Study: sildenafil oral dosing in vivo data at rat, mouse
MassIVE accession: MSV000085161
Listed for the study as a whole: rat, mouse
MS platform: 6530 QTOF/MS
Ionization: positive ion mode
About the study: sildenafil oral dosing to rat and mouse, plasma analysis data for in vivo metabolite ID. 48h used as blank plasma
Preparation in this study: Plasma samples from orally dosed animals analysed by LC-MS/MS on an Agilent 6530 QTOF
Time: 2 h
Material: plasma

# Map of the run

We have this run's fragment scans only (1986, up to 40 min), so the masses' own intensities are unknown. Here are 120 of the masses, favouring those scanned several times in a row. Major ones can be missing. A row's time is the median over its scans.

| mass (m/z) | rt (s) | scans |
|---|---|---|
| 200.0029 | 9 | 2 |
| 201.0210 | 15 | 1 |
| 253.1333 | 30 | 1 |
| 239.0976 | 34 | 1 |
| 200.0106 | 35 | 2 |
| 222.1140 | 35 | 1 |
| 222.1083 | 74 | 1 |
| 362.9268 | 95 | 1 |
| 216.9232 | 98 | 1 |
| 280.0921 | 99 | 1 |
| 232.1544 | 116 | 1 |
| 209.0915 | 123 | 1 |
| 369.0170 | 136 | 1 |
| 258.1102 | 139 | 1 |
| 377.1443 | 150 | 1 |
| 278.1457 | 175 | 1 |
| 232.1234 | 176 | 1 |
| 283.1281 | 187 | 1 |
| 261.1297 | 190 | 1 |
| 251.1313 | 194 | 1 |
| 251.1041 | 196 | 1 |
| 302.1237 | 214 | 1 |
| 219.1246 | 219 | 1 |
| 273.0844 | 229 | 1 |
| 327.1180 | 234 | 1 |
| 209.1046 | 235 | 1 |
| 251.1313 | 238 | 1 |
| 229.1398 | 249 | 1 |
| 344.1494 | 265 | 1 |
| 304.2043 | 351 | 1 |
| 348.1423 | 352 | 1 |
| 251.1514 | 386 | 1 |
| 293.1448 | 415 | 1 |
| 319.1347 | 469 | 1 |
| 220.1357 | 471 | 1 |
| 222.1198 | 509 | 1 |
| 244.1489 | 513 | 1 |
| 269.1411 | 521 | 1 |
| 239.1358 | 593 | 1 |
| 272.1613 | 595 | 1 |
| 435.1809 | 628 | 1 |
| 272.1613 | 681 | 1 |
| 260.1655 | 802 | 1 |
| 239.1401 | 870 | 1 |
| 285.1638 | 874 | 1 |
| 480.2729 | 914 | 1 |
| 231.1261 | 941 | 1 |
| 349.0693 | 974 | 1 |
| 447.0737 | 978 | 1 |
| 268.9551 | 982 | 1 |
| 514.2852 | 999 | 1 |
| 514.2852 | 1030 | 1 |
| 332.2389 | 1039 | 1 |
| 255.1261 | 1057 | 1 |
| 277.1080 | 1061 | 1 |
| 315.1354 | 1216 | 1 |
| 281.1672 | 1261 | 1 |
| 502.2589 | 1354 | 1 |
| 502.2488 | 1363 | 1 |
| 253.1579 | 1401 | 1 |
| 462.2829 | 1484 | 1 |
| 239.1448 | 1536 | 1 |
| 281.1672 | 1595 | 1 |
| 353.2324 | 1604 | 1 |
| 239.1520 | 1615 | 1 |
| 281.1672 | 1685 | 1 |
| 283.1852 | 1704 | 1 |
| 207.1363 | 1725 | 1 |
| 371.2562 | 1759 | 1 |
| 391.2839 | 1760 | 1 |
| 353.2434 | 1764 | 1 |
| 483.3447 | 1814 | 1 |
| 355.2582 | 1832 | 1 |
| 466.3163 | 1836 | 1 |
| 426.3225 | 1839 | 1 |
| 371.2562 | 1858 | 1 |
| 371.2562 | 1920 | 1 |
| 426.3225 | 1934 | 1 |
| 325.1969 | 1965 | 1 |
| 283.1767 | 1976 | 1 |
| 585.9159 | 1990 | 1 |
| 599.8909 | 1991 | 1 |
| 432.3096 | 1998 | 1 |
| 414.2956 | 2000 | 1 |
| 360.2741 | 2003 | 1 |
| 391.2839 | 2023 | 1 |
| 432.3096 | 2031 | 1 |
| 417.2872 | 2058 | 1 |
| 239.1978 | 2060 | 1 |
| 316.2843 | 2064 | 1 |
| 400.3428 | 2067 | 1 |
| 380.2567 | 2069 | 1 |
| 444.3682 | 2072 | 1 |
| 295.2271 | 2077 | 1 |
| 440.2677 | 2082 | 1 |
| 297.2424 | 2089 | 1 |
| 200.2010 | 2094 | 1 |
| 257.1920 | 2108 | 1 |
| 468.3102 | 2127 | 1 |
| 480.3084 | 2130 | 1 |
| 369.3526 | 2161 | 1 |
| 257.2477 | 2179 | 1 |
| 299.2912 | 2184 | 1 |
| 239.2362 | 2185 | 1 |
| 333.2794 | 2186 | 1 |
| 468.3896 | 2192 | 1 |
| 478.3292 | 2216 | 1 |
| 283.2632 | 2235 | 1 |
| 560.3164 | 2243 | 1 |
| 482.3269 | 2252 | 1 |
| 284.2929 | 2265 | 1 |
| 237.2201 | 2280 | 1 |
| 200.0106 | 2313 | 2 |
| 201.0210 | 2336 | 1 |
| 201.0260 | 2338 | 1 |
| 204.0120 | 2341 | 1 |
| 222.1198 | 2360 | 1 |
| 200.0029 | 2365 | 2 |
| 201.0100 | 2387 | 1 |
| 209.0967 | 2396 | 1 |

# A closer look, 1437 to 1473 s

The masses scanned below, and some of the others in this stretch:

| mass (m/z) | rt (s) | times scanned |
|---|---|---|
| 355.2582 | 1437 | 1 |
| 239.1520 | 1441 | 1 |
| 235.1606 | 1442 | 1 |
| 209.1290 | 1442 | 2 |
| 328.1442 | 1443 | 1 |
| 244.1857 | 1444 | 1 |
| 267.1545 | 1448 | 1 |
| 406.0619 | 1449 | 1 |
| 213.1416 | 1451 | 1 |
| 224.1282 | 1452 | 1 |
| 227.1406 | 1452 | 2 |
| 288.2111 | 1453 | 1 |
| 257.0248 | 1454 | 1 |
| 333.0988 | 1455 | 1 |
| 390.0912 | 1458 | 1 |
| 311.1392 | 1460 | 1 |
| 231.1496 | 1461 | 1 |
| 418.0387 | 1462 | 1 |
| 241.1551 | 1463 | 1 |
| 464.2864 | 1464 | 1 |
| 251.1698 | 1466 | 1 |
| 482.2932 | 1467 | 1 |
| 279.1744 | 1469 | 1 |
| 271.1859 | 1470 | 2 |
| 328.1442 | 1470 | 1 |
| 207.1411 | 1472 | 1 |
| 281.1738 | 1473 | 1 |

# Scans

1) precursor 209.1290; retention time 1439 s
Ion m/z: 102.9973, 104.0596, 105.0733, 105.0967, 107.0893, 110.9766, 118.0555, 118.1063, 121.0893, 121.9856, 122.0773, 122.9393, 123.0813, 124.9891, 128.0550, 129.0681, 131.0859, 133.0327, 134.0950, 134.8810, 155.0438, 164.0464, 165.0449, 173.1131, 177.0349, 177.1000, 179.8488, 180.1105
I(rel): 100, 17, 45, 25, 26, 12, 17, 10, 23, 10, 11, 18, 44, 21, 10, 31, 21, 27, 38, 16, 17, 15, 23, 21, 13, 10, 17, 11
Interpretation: Tentative composition C11H17N2O2+. A better scan would help confirm this. Some main peaks are unassigned, so the spectrum may be mixed.

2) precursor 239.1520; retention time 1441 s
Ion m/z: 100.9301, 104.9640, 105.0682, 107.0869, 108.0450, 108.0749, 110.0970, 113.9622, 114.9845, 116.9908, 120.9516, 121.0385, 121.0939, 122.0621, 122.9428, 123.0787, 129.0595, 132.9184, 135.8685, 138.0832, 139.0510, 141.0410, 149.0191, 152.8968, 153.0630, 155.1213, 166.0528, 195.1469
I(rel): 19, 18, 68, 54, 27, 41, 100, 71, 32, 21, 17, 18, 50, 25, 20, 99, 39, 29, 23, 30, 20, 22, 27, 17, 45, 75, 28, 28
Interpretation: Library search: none. Formula: undetermined. By mass alone: 110.0970 C7H12N+.

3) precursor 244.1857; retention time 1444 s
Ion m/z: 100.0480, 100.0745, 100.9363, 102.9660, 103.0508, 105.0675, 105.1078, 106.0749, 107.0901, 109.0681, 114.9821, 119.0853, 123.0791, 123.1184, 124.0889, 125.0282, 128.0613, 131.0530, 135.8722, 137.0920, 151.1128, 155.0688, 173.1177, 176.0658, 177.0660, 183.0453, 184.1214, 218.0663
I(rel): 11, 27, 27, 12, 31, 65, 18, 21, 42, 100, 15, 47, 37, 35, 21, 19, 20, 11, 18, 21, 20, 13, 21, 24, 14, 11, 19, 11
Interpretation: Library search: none. Formula: undetermined.

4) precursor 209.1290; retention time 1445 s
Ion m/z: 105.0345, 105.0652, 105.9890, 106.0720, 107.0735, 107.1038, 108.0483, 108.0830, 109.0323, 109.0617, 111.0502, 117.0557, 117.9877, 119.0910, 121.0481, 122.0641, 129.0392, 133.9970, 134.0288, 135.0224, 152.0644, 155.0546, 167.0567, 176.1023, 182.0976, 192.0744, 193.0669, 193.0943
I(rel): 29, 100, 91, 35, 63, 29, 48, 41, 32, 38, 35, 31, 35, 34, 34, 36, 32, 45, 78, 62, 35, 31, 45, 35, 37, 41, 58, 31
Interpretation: The ion at 105.0652 would be the monomer if this is a proton-bound dimer. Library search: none. Formula: undetermined.

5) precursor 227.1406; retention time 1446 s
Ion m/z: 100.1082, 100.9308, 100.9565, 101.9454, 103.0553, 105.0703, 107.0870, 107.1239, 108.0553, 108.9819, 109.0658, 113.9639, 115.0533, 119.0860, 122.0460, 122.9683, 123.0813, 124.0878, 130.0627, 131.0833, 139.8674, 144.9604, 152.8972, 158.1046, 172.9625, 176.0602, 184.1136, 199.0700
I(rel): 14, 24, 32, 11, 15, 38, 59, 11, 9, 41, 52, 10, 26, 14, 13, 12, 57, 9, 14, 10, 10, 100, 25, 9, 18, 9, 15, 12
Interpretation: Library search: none. Formula: undetermined. By mass alone: 119.0860 C9H11+, 105.0703 C8H9+.

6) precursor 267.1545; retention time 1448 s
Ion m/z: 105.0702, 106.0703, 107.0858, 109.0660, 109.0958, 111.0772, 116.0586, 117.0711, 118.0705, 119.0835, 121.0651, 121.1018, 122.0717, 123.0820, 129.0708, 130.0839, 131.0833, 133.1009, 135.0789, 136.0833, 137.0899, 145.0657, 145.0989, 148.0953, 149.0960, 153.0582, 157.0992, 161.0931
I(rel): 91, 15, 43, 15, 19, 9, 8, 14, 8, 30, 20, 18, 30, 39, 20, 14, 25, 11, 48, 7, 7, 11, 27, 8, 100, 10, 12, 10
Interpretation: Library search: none. Formula: undetermined. By mass alone: 121.1018 C9H13+, 121.0651 C8H9O+, 107.0858 C8H11+, 105.0702 C8H9+.

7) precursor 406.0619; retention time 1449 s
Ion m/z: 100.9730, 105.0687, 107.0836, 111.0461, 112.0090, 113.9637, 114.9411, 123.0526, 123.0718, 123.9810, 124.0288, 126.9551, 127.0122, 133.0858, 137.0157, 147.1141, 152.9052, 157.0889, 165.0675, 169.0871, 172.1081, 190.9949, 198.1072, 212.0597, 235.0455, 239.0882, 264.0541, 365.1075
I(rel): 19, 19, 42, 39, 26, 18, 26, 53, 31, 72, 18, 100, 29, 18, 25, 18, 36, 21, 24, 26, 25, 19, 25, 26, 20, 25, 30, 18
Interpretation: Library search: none. Formula: undetermined. By mass alone: 172.1081 C7H14N3O2+, 133.0858 C6H13O3+.

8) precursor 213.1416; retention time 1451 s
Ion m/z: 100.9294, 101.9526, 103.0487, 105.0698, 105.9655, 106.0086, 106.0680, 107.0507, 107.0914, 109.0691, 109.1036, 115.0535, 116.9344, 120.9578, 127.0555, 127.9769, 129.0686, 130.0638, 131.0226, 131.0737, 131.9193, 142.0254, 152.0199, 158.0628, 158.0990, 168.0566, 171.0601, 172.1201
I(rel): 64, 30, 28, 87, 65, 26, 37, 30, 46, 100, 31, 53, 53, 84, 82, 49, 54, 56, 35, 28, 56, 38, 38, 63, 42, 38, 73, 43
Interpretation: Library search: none. Formula: undetermined.

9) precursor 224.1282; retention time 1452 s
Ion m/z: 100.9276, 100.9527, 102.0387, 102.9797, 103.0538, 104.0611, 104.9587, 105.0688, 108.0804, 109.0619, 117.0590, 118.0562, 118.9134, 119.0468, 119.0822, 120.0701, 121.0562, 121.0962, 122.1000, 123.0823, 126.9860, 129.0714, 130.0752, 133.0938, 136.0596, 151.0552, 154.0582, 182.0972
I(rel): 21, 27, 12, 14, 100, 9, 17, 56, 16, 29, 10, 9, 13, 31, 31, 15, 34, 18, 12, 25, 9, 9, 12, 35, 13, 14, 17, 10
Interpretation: Tentative composition C12H18NO3+. Some main peaks are unassigned, so the spectrum may be mixed.

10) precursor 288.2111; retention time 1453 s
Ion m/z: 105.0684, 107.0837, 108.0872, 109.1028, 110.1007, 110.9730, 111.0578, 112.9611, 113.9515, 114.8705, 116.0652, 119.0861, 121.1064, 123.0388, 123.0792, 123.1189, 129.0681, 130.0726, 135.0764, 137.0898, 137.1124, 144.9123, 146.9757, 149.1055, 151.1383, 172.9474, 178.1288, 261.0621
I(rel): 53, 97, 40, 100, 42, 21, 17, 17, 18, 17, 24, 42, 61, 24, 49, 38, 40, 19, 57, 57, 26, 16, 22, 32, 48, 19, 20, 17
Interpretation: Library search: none. Formula: undetermined.

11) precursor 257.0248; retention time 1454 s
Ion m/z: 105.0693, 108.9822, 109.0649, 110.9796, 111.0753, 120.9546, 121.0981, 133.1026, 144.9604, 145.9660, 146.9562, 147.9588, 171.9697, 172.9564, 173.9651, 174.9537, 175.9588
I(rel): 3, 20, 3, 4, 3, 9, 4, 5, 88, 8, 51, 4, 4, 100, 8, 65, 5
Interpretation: Reads as inorganic or metal-containing ion.

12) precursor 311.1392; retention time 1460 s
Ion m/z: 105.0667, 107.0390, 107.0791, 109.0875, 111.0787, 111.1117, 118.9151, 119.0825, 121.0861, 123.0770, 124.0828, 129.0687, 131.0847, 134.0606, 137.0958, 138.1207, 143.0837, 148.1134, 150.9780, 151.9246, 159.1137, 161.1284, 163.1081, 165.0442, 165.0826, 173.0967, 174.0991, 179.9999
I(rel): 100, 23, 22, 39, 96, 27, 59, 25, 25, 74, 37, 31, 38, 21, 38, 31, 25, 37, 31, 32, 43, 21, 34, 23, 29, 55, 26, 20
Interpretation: Tentative composition C18H19N2O3+.

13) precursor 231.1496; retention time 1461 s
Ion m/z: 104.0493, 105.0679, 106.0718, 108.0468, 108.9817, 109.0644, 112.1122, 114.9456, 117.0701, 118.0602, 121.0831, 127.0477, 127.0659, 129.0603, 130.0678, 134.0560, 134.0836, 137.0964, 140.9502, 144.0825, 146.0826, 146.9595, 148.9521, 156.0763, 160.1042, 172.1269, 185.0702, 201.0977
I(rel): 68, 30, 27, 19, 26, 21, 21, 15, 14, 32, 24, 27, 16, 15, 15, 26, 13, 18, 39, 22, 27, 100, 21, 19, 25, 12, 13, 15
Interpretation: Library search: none. Formula: undetermined. By mass alone: 137.0964 C9H13O+, 117.0701 C9H9+, 112.1122 C7H14N+, 104.0493 C7H6N+.

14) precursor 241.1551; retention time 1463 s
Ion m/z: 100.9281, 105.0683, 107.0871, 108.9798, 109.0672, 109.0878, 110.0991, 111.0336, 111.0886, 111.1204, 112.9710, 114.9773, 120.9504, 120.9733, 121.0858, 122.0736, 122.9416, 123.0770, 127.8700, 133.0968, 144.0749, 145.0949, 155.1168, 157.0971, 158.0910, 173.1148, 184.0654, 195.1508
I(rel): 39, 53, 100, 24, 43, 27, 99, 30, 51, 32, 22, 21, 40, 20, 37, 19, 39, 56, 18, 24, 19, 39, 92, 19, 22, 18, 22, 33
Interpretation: Composition C12H21N2O3+; not identified further. A better scan would help confirm this. Some main peaks are unassigned, so the spectrum may be mixed.

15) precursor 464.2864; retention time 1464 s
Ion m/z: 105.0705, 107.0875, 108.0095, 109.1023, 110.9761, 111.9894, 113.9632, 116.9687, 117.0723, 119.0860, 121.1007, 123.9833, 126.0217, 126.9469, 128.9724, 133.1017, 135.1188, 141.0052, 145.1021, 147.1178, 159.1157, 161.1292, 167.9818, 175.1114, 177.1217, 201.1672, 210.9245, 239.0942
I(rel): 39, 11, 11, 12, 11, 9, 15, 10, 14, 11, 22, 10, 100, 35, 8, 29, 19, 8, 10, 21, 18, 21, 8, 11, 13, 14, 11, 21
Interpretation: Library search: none. Formula: undetermined. By mass alone: 133.1017 C10H13+, 119.0860 C9H11+, 105.0705 C8H9+.

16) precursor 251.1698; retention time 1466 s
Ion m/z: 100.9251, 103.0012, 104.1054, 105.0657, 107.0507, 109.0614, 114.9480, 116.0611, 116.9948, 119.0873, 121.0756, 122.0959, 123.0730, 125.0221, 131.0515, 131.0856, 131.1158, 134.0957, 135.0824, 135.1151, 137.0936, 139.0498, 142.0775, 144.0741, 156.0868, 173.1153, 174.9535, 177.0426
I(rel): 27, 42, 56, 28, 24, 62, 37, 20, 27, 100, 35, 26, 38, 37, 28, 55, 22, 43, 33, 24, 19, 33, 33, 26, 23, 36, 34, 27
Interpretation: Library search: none. Formula: undetermined. By mass alone: 105.0657 C3H9N2O2+.

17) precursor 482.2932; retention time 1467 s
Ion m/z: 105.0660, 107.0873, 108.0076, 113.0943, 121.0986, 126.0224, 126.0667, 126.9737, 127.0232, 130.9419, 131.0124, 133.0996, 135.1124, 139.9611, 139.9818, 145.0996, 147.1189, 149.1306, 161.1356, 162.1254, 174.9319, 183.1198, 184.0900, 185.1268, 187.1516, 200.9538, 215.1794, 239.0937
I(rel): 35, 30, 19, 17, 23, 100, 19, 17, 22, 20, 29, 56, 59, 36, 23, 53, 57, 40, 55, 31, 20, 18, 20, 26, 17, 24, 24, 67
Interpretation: Tentative composition C26H44NO5S+. This ion alone may not settle the call. Some main peaks are unassigned, so the spectrum may be mixed.

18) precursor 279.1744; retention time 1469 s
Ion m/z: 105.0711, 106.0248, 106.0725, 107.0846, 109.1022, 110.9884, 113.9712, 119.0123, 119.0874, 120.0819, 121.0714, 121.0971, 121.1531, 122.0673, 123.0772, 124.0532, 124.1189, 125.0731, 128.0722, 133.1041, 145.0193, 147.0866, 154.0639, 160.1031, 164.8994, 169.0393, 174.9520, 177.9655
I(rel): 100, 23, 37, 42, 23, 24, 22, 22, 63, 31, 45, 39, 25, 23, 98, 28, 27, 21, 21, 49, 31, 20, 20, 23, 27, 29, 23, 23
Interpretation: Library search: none. Formula: undetermined. By mass alone: 121.0971 C4H13N2O2+.

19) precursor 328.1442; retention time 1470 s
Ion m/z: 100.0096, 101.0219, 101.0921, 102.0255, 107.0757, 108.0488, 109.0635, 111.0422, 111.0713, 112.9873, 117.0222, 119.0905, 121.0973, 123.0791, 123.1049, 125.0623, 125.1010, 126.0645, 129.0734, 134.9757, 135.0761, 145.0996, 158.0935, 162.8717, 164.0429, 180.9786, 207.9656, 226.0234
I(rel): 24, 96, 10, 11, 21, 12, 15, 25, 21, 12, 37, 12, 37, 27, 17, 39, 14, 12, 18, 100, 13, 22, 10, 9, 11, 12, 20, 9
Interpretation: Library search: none. Formula: undetermined. By mass alone: 121.0973 C4H13N2O2+.

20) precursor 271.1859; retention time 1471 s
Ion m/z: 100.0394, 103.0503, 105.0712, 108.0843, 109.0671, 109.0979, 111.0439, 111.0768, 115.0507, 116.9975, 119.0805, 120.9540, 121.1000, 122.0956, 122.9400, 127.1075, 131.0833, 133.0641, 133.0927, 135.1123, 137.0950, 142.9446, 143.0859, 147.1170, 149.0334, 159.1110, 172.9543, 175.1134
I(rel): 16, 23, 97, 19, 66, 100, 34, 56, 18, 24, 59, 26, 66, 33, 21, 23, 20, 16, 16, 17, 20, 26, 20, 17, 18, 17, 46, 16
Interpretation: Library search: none. Formula: undetermined.

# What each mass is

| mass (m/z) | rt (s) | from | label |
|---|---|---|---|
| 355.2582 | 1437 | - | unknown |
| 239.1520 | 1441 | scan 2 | unknown |
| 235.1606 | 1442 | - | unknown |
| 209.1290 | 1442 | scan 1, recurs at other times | tentatively C11H17N2O2+ (the spectrum may be mixed) (perhaps background, or a peak's tail) |
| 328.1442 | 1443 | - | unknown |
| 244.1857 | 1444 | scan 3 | unknown |
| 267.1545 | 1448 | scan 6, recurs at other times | unknown (perhaps background, or a peak's tail) |
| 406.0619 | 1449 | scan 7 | unknown |
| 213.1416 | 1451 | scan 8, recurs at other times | unknown (perhaps background, or a peak's tail) |
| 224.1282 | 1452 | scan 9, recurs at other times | tentatively C12H18NO3+ (the spectrum may be mixed) (perhaps background, or a peak's tail) |
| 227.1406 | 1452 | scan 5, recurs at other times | unknown (perhaps background, or a peak's tail) |
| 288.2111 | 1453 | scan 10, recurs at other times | unknown (perhaps background, or a peak's tail) |
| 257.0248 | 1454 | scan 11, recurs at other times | probably an inorganic or metal-containing ion (perhaps background, or a peak's tail) |
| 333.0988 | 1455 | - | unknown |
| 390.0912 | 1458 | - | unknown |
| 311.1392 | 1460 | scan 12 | tentatively C18H19N2O3+ |
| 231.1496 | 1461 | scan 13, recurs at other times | unknown (perhaps background, or a peak's tail) |
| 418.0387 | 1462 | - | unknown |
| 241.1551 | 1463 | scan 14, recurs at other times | probably C12H21N2O3+ (the spectrum may be mixed) (perhaps background, or a peak's tail) |
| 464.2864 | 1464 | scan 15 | unknown |
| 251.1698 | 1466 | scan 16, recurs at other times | unknown (perhaps background, or a peak's tail) |
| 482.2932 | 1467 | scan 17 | tentatively C26H44NO5S+ (the spectrum may be mixed) |
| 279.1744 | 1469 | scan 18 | unknown |
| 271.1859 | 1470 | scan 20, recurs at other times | unknown (perhaps background, or a peak's tail) |
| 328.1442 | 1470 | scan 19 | unknown |
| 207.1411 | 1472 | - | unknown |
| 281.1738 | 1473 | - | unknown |